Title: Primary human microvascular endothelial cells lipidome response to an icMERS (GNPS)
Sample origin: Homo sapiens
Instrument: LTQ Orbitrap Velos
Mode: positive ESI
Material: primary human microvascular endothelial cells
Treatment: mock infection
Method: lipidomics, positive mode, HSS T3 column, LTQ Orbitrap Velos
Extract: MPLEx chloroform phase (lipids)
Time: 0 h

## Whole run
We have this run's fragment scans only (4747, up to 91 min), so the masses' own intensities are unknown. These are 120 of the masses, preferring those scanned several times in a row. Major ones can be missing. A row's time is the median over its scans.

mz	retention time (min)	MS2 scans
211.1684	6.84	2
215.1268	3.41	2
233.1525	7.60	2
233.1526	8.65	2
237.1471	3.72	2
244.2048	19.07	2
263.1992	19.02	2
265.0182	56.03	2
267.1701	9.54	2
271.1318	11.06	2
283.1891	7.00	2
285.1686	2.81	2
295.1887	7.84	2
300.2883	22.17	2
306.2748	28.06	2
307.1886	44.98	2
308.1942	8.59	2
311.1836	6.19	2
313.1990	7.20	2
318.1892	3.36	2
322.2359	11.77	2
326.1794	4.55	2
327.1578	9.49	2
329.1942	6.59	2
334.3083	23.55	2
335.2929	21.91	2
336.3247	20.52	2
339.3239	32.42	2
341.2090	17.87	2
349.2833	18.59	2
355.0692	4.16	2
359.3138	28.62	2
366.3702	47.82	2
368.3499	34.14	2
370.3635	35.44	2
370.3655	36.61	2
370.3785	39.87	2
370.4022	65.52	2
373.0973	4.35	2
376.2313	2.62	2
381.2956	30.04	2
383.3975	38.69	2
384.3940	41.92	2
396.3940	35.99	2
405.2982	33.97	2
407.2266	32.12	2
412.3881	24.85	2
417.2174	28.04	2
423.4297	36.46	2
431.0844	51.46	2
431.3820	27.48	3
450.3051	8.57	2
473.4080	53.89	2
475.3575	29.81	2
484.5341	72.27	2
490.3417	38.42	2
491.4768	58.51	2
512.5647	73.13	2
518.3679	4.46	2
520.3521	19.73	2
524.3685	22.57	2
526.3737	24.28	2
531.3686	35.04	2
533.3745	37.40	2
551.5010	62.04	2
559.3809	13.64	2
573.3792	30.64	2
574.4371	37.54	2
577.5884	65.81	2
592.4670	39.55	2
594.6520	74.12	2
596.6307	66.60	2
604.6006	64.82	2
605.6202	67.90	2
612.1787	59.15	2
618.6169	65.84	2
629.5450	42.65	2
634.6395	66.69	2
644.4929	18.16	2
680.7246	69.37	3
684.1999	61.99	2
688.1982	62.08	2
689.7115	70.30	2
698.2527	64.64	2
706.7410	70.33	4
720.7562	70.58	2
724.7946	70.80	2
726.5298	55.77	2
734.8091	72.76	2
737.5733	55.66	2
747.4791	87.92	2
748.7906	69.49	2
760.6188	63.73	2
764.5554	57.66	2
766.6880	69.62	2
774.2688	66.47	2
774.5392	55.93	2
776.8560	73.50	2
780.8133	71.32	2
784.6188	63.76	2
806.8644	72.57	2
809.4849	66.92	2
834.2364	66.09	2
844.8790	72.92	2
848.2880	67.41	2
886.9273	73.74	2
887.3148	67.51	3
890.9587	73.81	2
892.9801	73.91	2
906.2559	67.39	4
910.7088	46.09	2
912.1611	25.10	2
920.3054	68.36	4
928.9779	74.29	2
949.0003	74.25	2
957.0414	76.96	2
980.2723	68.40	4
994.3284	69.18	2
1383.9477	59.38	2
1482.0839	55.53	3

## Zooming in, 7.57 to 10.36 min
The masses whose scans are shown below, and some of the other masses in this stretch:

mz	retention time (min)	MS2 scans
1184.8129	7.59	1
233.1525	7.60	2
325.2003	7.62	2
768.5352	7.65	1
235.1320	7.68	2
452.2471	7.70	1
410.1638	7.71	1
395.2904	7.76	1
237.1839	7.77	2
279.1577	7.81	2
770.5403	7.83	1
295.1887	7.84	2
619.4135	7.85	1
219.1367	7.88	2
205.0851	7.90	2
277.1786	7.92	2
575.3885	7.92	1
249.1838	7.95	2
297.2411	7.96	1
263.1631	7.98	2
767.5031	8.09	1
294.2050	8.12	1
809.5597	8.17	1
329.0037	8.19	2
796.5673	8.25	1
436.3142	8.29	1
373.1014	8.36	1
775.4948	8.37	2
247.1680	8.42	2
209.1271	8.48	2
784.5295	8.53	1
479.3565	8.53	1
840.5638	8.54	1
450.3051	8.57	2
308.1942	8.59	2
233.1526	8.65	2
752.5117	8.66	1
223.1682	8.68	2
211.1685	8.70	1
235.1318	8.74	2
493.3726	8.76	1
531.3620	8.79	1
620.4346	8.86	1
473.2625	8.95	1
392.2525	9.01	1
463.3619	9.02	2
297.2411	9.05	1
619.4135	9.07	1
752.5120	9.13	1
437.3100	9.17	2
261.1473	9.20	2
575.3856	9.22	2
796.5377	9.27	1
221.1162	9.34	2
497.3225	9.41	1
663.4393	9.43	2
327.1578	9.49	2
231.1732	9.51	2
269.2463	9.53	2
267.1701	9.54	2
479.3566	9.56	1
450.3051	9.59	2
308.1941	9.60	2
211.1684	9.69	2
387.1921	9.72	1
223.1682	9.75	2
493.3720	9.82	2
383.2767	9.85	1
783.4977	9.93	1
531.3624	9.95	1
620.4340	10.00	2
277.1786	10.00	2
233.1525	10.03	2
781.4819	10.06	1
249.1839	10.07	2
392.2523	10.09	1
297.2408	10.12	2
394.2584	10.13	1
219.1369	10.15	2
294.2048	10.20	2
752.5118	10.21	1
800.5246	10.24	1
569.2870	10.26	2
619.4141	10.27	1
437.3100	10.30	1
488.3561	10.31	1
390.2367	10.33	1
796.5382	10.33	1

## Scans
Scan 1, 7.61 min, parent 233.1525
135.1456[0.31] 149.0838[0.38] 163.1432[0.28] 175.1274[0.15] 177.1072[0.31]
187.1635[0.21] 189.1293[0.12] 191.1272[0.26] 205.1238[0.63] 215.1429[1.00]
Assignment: Best ion formula, uncertain: C15H21O2+.

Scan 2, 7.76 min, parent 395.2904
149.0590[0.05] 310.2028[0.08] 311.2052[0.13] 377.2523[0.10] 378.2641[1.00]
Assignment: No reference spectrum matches. Formula candidates: C22H39N2O4+, score 0.59. If C22H39N2O4+: assigned ions: 378.2641 C22H36NO4+, 149.0590 C9H9O2+. Precursor loses NH3 to 378.2641.

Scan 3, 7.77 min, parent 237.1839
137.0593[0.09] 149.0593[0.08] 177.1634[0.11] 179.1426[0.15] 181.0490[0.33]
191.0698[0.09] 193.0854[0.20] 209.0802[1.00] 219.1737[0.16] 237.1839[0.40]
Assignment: C15H25O2+; most likely C15H24O2 as [M+H]+. No structure assigned. Some main peaks are unassigned, so the spectrum may be mixed.

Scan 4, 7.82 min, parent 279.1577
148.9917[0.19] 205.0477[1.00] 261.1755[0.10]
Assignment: The ion is C16H23O4+. This scan alone may not settle the call. Some main peaks are unassigned, so the spectrum may be mixed.

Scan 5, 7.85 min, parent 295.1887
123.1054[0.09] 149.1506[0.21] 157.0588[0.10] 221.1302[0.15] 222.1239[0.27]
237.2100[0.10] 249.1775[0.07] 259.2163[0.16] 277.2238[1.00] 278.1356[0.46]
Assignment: The ion is C17H27O4+. This scan alone may not settle the call. Some main peaks are unassigned, so the spectrum may be mixed.

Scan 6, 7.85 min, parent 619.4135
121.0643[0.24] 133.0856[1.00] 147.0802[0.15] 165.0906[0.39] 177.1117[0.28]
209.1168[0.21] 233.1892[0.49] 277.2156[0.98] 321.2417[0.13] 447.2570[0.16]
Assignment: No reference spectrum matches. Formula candidates: C31H59N2O10+, score 0.42. Small ions: 133.0856 C6H13O3+, 121.0643 C8H9O+. Possible markers: 133.0856 (polyethylene glycol unit).

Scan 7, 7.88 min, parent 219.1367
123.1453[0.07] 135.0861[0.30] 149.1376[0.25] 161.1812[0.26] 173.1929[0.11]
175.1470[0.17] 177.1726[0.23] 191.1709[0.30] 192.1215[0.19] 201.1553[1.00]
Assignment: The ion is C14H19O2+. This scan alone may not settle the call.

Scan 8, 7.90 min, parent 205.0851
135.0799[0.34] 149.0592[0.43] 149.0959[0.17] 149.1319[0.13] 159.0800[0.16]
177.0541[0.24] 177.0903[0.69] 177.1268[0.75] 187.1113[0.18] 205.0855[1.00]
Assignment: Best ion formula, uncertain: C12H13O3+.
Peak assignments: 135.0799 C9H11O+ (loss of C3H2O2); 149.0592 C9H9O2+ (loss of C3H4O); 149.0959 C10H13O+ (loss of C2O2); 159.0800 C11H11O+ (loss of CH2O2); 177.0541 C10H9O3+ (loss of C2H4); 177.0903 C11H13O2+ (loss of CO); 205.0855 precursor

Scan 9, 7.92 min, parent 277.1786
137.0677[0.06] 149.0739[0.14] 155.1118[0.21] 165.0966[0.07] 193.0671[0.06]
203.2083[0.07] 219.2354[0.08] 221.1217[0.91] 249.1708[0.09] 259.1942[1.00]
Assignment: The ion is C17H25O3+. This scan alone may not settle the call. Some main peaks are unassigned, so the spectrum may be mixed.

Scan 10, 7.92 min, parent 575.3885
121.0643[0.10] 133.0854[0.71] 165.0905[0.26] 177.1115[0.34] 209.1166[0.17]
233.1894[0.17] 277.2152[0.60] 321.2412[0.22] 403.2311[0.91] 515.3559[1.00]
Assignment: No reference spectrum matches. Formula candidates: C29H55N2O9+, score 0.18. Small ions: 133.0854 C6H13O3+. Possible markers: 133.0854 (polyethylene glycol unit).

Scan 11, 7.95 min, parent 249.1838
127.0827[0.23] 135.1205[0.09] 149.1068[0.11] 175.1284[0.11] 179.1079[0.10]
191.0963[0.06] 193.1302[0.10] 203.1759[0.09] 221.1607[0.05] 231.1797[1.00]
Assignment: Best ion formula, uncertain: C16H25O2+. This scan alone may not settle the call. Some main peaks are unassigned, so the spectrum may be mixed.

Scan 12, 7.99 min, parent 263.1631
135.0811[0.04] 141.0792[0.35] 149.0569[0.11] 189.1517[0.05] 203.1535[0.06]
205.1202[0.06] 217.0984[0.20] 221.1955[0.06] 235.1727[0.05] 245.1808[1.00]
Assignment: The ion is C16H23O3+. This scan alone may not settle the call. Some main peaks are unassigned, so the spectrum may be mixed.

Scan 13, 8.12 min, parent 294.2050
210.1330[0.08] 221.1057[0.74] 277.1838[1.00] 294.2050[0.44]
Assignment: Best ion formula, uncertain: C17H28NO3+.

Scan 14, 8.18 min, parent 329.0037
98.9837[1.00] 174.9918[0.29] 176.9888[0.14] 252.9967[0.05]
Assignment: Best ion formula, uncertain: C9H19Cl3O4P+. What was isolated is the M+2 isotope of that ion.

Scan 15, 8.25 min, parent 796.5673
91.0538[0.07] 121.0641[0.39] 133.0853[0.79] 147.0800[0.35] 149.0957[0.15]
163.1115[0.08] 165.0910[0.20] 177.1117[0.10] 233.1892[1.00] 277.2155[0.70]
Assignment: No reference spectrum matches. Formula: undetermined. Small ions: 165.0910 C10H13O2+, 163.1115 C11H15O+, 149.0957 C10H13O+, 91.0538 C7H7+.

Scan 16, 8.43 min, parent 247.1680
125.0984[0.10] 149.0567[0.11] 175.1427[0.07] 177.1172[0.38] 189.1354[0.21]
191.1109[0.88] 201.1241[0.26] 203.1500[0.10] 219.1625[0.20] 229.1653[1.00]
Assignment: The ion is C16H23O2+. This scan alone may not settle the call. Some main peaks are unassigned, so the spectrum may be mixed.

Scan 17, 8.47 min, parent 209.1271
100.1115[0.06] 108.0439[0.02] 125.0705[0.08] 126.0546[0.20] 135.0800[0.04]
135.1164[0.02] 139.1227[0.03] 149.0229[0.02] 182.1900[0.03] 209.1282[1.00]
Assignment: Best ion formula, uncertain: C11H17N2O2+. This scan alone may not settle the call.
Peak assignments: 100.1115 C6H14N+ (loss of C5H3NO2); 108.0439 C6H6NO+ (loss of C5H11NO); 125.0705 C6H9N2O+ (loss of C5H8O); 126.0546 C6H8NO2+ (loss of C5H9N); 135.0800 C9H11O+ (loss of C2H6N2O); 135.1164 C10H15+ (loss of CH2N2O2); 139.1227 C8H15N2+ (loss of C3H2O2); 209.1282 precursor

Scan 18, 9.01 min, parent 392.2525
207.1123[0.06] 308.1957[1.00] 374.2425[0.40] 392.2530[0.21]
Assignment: C21H34N3O4+; most likely C21H33N3O4 as [M+H]+. No structure assigned. Class: Benzene and substituted derivatives.
Structure candidates for C21H33N3O4 [M+H]+, most likely first: CC(C)(C)C(=O)Nc1cc(NC(=O)C(C)(C)C)c(O)c(NC(=O)C(C)(C)C)c1 (in silico) (4%); CC(C)CC(=O)Nc1cc(NC(=O)CC(C)C)c(O)c(NC(=O)CC(C)C)c1 (in silico) (4%); CCCCC(=O)Nc1cc(NC(=O)CCCC)c(O)c(NC(=O)CCCC)c1 (in silico) (3%); not listed (89%)
Peak assignments: 207.1123 C11H15N2O2+ (loss of C10H19NO2); 308.1957 C16H26N3O3+ (loss of C5H8O); 374.2425 C21H32N3O3+ (loss of H2O); 392.2530 precursor

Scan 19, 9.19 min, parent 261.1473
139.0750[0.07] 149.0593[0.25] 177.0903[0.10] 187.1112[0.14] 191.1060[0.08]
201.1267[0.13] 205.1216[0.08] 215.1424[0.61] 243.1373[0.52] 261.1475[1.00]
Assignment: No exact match. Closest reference: parthenolide, C=C1C(=O)OC2C1CCC(C)=CCCC1(C)OC21 ([M+H-H2O]+ 231.1380), shifted by +30.0106 (+CH2O). 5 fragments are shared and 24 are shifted. That gives C16H21O3+. Treat the relationship as a lead only.
Peak assignments: 149.0593 C9H9O2+ (loss of C7H12O); 177.0903 C11H13O2+ (loss of C5H8O); 187.1112 C13H15O+ (loss of C3H6O2); 191.1060 C12H15O2+ (loss of C4H6O); 201.1267 C14H17O+ (loss of C2H4O2); 205.1216 C13H17O2+ (loss of C3H4O); 215.1424 C15H19O+ (loss of CH2O2); 243.1373 C16H19O2+ (loss of H2O); 261.1475 precursor

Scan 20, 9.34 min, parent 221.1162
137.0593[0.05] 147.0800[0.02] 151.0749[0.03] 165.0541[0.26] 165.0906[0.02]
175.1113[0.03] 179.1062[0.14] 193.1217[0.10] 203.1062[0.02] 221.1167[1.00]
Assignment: The ion is C13H17O3+.
Peak assignments: 137.0593 C8H9O2+ (loss of C5H8O); 147.0800 C10H11O+ (loss of C3H6O2); 151.0749 C9H11O2+ (loss of C4H6O); 165.0541 C9H9O3+ (loss of C4H8); 165.0906 C10H13O2+ (loss of C3H4O); 175.1113 C12H15O+ (loss of CH2O2); 179.1062 C11H15O2+ (loss of C2H2O); 193.1217 C12H17O2+ (loss of CO); 203.1062 C13H15O2+ (loss of H2O); 221.1167 precursor

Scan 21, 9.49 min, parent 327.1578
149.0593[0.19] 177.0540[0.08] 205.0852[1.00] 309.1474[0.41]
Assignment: C20H23O4+; most likely C20H22O4 as [M+H]+. No structure assigned. Class: Organooxygen compounds.
Structure candidates for C20H22O4 [M+H]+, most likely first: CCOc1ccc(C(=O)CCC(=O)c2ccc(OCC)cc2)cc1 (in silico) (21%); not listed (79%)
Peak assignments: 149.0593 C9H9O2+ (loss of C11H14O2); 177.0540 C10H9O3+ (loss of C10H14O); 205.0852 C12H13O3+ (loss of C8H10O); 309.1474 C20H21O3+ (loss of H2O)

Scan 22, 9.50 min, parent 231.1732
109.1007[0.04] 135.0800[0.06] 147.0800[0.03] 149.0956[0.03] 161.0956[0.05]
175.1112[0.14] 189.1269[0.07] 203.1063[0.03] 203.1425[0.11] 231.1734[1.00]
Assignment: The ion is C16H23O+.
Peak assignments: 109.1007 C8H13+ (loss of C8H10O); 135.0800 C9H11O+ (loss of C7H12); 147.0800 C10H11O+ (loss of C6H12); 149.0956 C10H13O+ (loss of C6H10); 161.0956 C11H13O+ (loss of C5H10); 175.1112 C12H15O+ (loss of C4H8); 189.1269 C13H17O+ (loss of C3H6); 203.1425 C14H19O+ (loss of C2H4); 231.1734 precursor

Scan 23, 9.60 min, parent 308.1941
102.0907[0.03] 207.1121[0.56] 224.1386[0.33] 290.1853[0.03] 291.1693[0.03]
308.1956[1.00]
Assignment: The ion is C16H26N3O3+.
Peak assignments: 102.0907 C5H12NO+; 207.1121 C11H15N2O2+ (loss of C5H11NO); 224.1386 C11H18N3O2+ (loss of C5H8O); 290.1853 C16H24N3O2+ (loss of H2O); 291.1693 C16H23N2O3+ (loss of NH3); 308.1956 precursor

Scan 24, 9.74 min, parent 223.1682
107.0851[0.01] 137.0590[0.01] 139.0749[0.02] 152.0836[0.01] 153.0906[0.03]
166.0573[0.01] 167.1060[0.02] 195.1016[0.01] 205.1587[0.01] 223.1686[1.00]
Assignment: The ion is C14H23O2+.
Peak assignments: 107.0851 C8H11+ (loss of C6H12O2); 137.0590 C8H9O2+ (loss of C6H14); 139.0749 C8H11O2+ (loss of C6H12); 152.0836 C9H12O2+•; 153.0906 C9H13O2+ (loss of C5H10); 167.1060 C10H15O2+ (loss of C4H8); 205.1587 C14H21O+ (loss of H2O); 223.1686 precursor

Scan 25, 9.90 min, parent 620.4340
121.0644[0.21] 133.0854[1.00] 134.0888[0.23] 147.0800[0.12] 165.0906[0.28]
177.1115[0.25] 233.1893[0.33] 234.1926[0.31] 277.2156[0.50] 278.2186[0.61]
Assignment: C32H62NO10+; most likely C32H58O10 as [M+NH4]+. No structure assigned.
Structure candidates for C32H58O10 [M+NH4]+, most likely first: Igepal CA, CC(C)(C)CC(C)(C)c1ccc(OCCOCCOCCOCCOCCOCCOCCOCCOCCO)cc1 (44%); CCCCCCCCc1ccc(OCCOCCOCCOCCOCCOCCOCCOCCOCCO)cc1 (8%); not listed (48%)
Peak assignments: 121.0644 C8H9O+; 133.0854 C6H13O3+; 147.0800 C10H11O+; 165.0906 C10H13O2+; 177.1115 C8H17O4+; 233.1893 C16H25O+; 277.2156 C18H29O2+

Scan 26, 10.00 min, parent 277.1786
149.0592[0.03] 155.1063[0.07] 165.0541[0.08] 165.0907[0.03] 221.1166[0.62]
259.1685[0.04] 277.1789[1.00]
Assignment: The ion is C17H25O3+.
Peak assignments: 149.0592 C9H9O2+ (loss of C8H16O); 155.1063 C9H15O2+ (loss of C8H10O); 165.0541 C9H9O3+ (loss of C8H16); 165.0907 C10H13O2+ (loss of C7H12O); 221.1166 C13H17O3+ (loss of C4H8); 259.1685 C17H23O2+ (loss of H2O); 277.1789 precursor

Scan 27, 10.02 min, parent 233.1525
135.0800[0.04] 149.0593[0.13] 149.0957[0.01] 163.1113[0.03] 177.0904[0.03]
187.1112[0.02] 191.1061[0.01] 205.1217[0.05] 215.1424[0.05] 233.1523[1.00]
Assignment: The ion is C15H21O2+.
Peak assignments: 135.0800 C9H11O+ (loss of C6H10O); 149.0593 C9H9O2+ (loss of C6H12); 149.0957 C10H13O+ (loss of C5H8O); 163.1113 C11H15O+ (loss of C4H6O); 177.0904 C11H13O2+ (loss of C4H8); 187.1112 C13H15O+ (loss of C2H6O); 191.1061 C12H15O2+ (loss of C3H6); 205.1217 C13H17O2+ (loss of C2H4); 215.1424 C15H19O+ (loss of H2O); 233.1523 precursor

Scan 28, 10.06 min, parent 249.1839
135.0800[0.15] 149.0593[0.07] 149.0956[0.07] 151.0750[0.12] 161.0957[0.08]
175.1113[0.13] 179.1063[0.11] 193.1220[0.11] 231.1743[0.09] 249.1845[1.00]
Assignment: The ion is C16H25O2+.
Peak assignments: 135.0800 C9H11O+ (loss of C7H14O); 149.0593 C9H9O2+ (loss of C7H16); 149.0956 C10H13O+ (loss of C6H12O); 151.0750 C9H11O2+ (loss of C7H14); 161.0957 C11H13O+ (loss of C5H12O); 175.1113 C12H15O+ (loss of C4H10O); 179.1063 C11H15O2+ (loss of C5H10); 193.1220 C12H17O2+ (loss of C4H8); 231.1743 C16H23O+ (loss of H2O); 249.1845 precursor

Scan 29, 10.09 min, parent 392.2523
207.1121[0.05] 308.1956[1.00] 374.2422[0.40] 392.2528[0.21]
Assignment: C21H34N3O4+; most likely C21H33N3O4 as [M+H]+. No structure assigned. Class: Benzene and substituted derivatives.
Structure candidates for C21H33N3O4 [M+H]+, most likely first: CC(C)(C)C(=O)Nc1cc(NC(=O)C(C)(C)C)c(O)c(NC(=O)C(C)(C)C)c1 (in silico) (4%); CC(C)CC(=O)Nc1cc(NC(=O)CC(C)C)c(O)c(NC(=O)CC(C)C)c1 (in silico) (4%); CCCCC(=O)Nc1cc(NC(=O)CCCC)c(O)c(NC(=O)CCCC)c1 (in silico) (3%); not listed (89%)
Peak assignments: 207.1121 C11H15N2O2+ (loss of C10H19NO2); 308.1956 C16H26N3O3+ (loss of C5H8O); 374.2422 C21H32N3O3+ (loss of H2O); 392.2528 precursor

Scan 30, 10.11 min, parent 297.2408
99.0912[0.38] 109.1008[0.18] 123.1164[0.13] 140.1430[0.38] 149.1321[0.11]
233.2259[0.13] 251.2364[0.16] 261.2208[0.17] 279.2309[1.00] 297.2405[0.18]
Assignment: The ion is C18H33O3+.
Peak assignments: 109.1008 C8H13+ (loss of C10H20O3); 123.1164 C9H15+ (loss of C9H18O3); 149.1321 C11H17+ (loss of C7H16O3); 233.2259 C17H29+ (loss of CH2O2 + H2O); 251.2364 C17H31O+ (loss of CH2O2); 261.2208 C18H29O+ (loss of 2 H2O); 279.2309 C18H31O2+ (loss of H2O); 297.2405 precursor

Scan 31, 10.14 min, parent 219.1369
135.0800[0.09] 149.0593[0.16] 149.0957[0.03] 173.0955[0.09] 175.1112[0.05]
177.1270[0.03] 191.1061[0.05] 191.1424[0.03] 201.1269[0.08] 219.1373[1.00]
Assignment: The ion is C14H19O2+.
Peak assignments: 135.0800 C9H11O+ (loss of C5H8O); 149.0593 C9H9O2+ (loss of C5H10); 149.0957 C10H13O+ (loss of C4H6O); 173.0955 C12H13O+ (loss of C2H6O); 175.1112 C12H15O+ (loss of C2H4O); 177.1270 C12H17O+ (loss of C2H2O); 191.1061 C12H15O2+ (loss of C2H4); 191.1424 C13H19O+ (loss of CO); 201.1269 C14H17O+ (loss of H2O); 219.1373 precursor

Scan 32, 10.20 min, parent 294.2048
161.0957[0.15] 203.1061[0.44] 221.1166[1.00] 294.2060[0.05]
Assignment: C17H28NO3+; most likely C17H24O3 as [M+NH4]+. No structure assigned. Class: Benzene and substituted derivatives.
Peak assignments: 161.0957 C11H13O+ (loss of C6H15NO2); 221.1166 C13H17O3+ (loss of C4H11N); 294.2060 precursor

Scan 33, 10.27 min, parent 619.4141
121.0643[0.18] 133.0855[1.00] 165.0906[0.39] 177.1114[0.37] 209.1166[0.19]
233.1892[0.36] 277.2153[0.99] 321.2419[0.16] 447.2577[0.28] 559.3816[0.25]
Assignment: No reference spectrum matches. Formula candidates: C31H59N2O10+, score 0.42. Small ions: 133.0855 C6H13O3+, 121.0643 C8H9O+. Possible markers: 133.0855 (polyethylene glycol unit).

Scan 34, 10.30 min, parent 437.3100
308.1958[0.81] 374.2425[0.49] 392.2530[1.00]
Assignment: Best ion formula, uncertain: C23H41N4O4+.
Peak assignments: 308.1958 C16H26N3O3+ (loss of C7H15NO); 374.2425 C21H32N3O3+; 392.2530 C21H34N3O4+ (loss of C2H7N)

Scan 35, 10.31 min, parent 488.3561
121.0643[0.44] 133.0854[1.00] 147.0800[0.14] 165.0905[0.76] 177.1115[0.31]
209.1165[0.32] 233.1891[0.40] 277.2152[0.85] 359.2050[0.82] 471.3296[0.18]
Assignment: Likely CC(C)(C)CC(C)(C)c1ccc(OCCOCCOCCOCCOCCOCCO)cc1 (C26H46O7, [M+NH4]+). Class: Benzene and substituted derivatives.
Structure candidates for C26H46O7 [M+NH4]+, most likely first: CC(C)(C)CC(C)(C)c1ccc(OCCOCCOCCOCCOCCOCCO)cc1 (73%); not listed (27%)
Peak assignments: 121.0643 C8H9O+; 147.0800 C10H11O+; 165.0905 C10H13O2+; 209.1165 C12H17O3+; 233.1891 C16H25O+ (piece *CCOc1ccc(C(C)(C)CC(C)(C)C)cc1); 359.2050 C18H31O7+ (piece *c1ccc(OCCOCCOCCOCCOCCOCCO)cc1); 471.3296 C26H47O7+ (loss of NH3)

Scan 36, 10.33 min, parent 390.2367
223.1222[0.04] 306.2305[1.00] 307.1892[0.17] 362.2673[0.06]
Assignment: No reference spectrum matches. Formula candidates: C21H32N3O4+, score 0.27.

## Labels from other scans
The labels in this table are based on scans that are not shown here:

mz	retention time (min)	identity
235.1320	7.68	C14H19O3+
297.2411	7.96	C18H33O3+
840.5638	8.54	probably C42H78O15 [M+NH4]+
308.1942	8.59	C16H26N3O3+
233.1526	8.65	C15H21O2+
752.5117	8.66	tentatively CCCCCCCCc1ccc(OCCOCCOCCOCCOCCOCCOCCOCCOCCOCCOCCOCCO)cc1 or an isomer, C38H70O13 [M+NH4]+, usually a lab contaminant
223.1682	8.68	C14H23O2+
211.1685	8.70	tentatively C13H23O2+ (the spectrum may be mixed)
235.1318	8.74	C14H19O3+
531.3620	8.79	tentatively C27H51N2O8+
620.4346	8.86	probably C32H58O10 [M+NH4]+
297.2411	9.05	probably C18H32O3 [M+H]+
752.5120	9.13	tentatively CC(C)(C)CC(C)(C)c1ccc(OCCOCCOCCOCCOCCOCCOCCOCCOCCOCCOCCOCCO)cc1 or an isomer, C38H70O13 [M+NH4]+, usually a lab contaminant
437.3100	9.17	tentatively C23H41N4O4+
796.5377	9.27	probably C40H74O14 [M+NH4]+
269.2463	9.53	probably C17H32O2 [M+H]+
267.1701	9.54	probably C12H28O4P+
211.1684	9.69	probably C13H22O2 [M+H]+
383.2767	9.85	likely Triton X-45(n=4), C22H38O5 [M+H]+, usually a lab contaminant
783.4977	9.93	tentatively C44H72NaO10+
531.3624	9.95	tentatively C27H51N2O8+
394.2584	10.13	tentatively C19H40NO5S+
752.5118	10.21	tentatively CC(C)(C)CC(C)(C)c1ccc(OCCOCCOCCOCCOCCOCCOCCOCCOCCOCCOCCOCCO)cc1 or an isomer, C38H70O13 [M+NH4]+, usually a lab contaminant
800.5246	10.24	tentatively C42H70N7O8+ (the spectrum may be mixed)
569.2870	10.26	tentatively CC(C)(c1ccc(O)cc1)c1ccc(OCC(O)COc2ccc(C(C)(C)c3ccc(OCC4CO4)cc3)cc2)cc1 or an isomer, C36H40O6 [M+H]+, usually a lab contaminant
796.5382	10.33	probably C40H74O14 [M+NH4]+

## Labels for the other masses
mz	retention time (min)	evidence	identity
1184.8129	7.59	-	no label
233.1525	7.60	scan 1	tentatively C15H21O2+
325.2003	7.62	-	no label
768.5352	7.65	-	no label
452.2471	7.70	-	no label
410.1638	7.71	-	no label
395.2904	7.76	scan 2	no label
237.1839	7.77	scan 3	probably C15H24O2 [M+H]+ (the spectrum may be mixed)
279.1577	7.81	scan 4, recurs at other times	probably C16H23O4+ (the spectrum may be mixed) (perhaps background, or a peak's tail)
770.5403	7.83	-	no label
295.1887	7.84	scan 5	probably C17H27O4+ (the spectrum may be mixed)
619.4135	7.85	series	probably an ethoxylated polymer, one of a series 44.026 Da apart in neutral mass
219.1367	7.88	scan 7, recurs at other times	probably C14H19O2+ (perhaps background, or a peak's tail)
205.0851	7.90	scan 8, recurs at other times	tentatively C12H13O3+ (perhaps background, or a peak's tail)
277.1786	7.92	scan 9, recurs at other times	probably C17H25O3+ (the spectrum may be mixed) (perhaps background, or a peak's tail)
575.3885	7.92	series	probably an ethoxylated polymer, one of a series 44.026 Da apart in neutral mass
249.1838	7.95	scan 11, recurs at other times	tentatively C16H25O2+ (the spectrum may be mixed) (perhaps background, or a peak's tail)
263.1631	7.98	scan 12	probably C16H23O3+ (the spectrum may be mixed)
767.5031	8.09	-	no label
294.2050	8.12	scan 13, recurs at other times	tentatively C17H28NO3+ (perhaps background, or a peak's tail)
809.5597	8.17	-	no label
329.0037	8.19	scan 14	perhaps an isotope peak of C9H19Cl3O4P+
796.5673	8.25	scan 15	no label
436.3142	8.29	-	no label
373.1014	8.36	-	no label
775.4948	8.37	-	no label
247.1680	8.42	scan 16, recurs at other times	probably C16H23O2+ (the spectrum may be mixed) (perhaps background, or a peak's tail)
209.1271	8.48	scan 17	tentatively C11H17N2O2+
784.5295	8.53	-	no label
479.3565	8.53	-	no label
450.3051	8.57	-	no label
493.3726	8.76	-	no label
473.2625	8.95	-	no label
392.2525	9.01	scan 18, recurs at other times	probably C21H33N3O4 [M+H]+ (perhaps background, or a peak's tail)
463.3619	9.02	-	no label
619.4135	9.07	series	probably an ethoxylated polymer, one of a series 44.026 Da apart in neutral mass
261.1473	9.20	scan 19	C16H21O3+
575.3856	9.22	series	probably an ethoxylated polymer, one of a series 44.026 Da apart in neutral mass
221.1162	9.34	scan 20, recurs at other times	C13H17O3+ (perhaps background, or a peak's tail)
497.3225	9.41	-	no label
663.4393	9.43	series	probably an ethoxylated polymer, one of a series 44.026 Da apart in neutral mass
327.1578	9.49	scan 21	probably C20H22O4 [M+H]+
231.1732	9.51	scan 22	C16H23O+
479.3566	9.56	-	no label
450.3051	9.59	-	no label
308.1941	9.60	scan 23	C16H26N3O3+
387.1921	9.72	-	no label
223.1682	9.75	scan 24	C14H23O2+
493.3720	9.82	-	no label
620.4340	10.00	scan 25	probably C32H58O10 [M+NH4]+
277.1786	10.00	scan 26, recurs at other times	C17H25O3+ (perhaps background, or a peak's tail)
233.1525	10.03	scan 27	C15H21O2+
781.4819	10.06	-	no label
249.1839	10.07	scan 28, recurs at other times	C16H25O2+ (perhaps background, or a peak's tail)
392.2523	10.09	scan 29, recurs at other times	probably C21H33N3O4 [M+H]+ (perhaps background, or a peak's tail)
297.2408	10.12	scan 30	C18H33O3+
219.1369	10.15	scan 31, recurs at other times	C14H19O2+ (perhaps background, or a peak's tail)
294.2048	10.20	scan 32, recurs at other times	probably C17H24O3 [M+NH4]+ (perhaps background, or a peak's tail)
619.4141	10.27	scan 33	no label
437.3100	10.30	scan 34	tentatively C23H41N4O4+
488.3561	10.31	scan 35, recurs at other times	likely CC(C)(C)CC(C)(C)c1ccc(OCCOCCOCCOCCOCCOCCO)cc1, C26H46O7 [M+NH4]+, usually a lab contaminant (perhaps background, or a peak's tail)
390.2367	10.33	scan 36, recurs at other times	no label (perhaps background, or a peak's tail)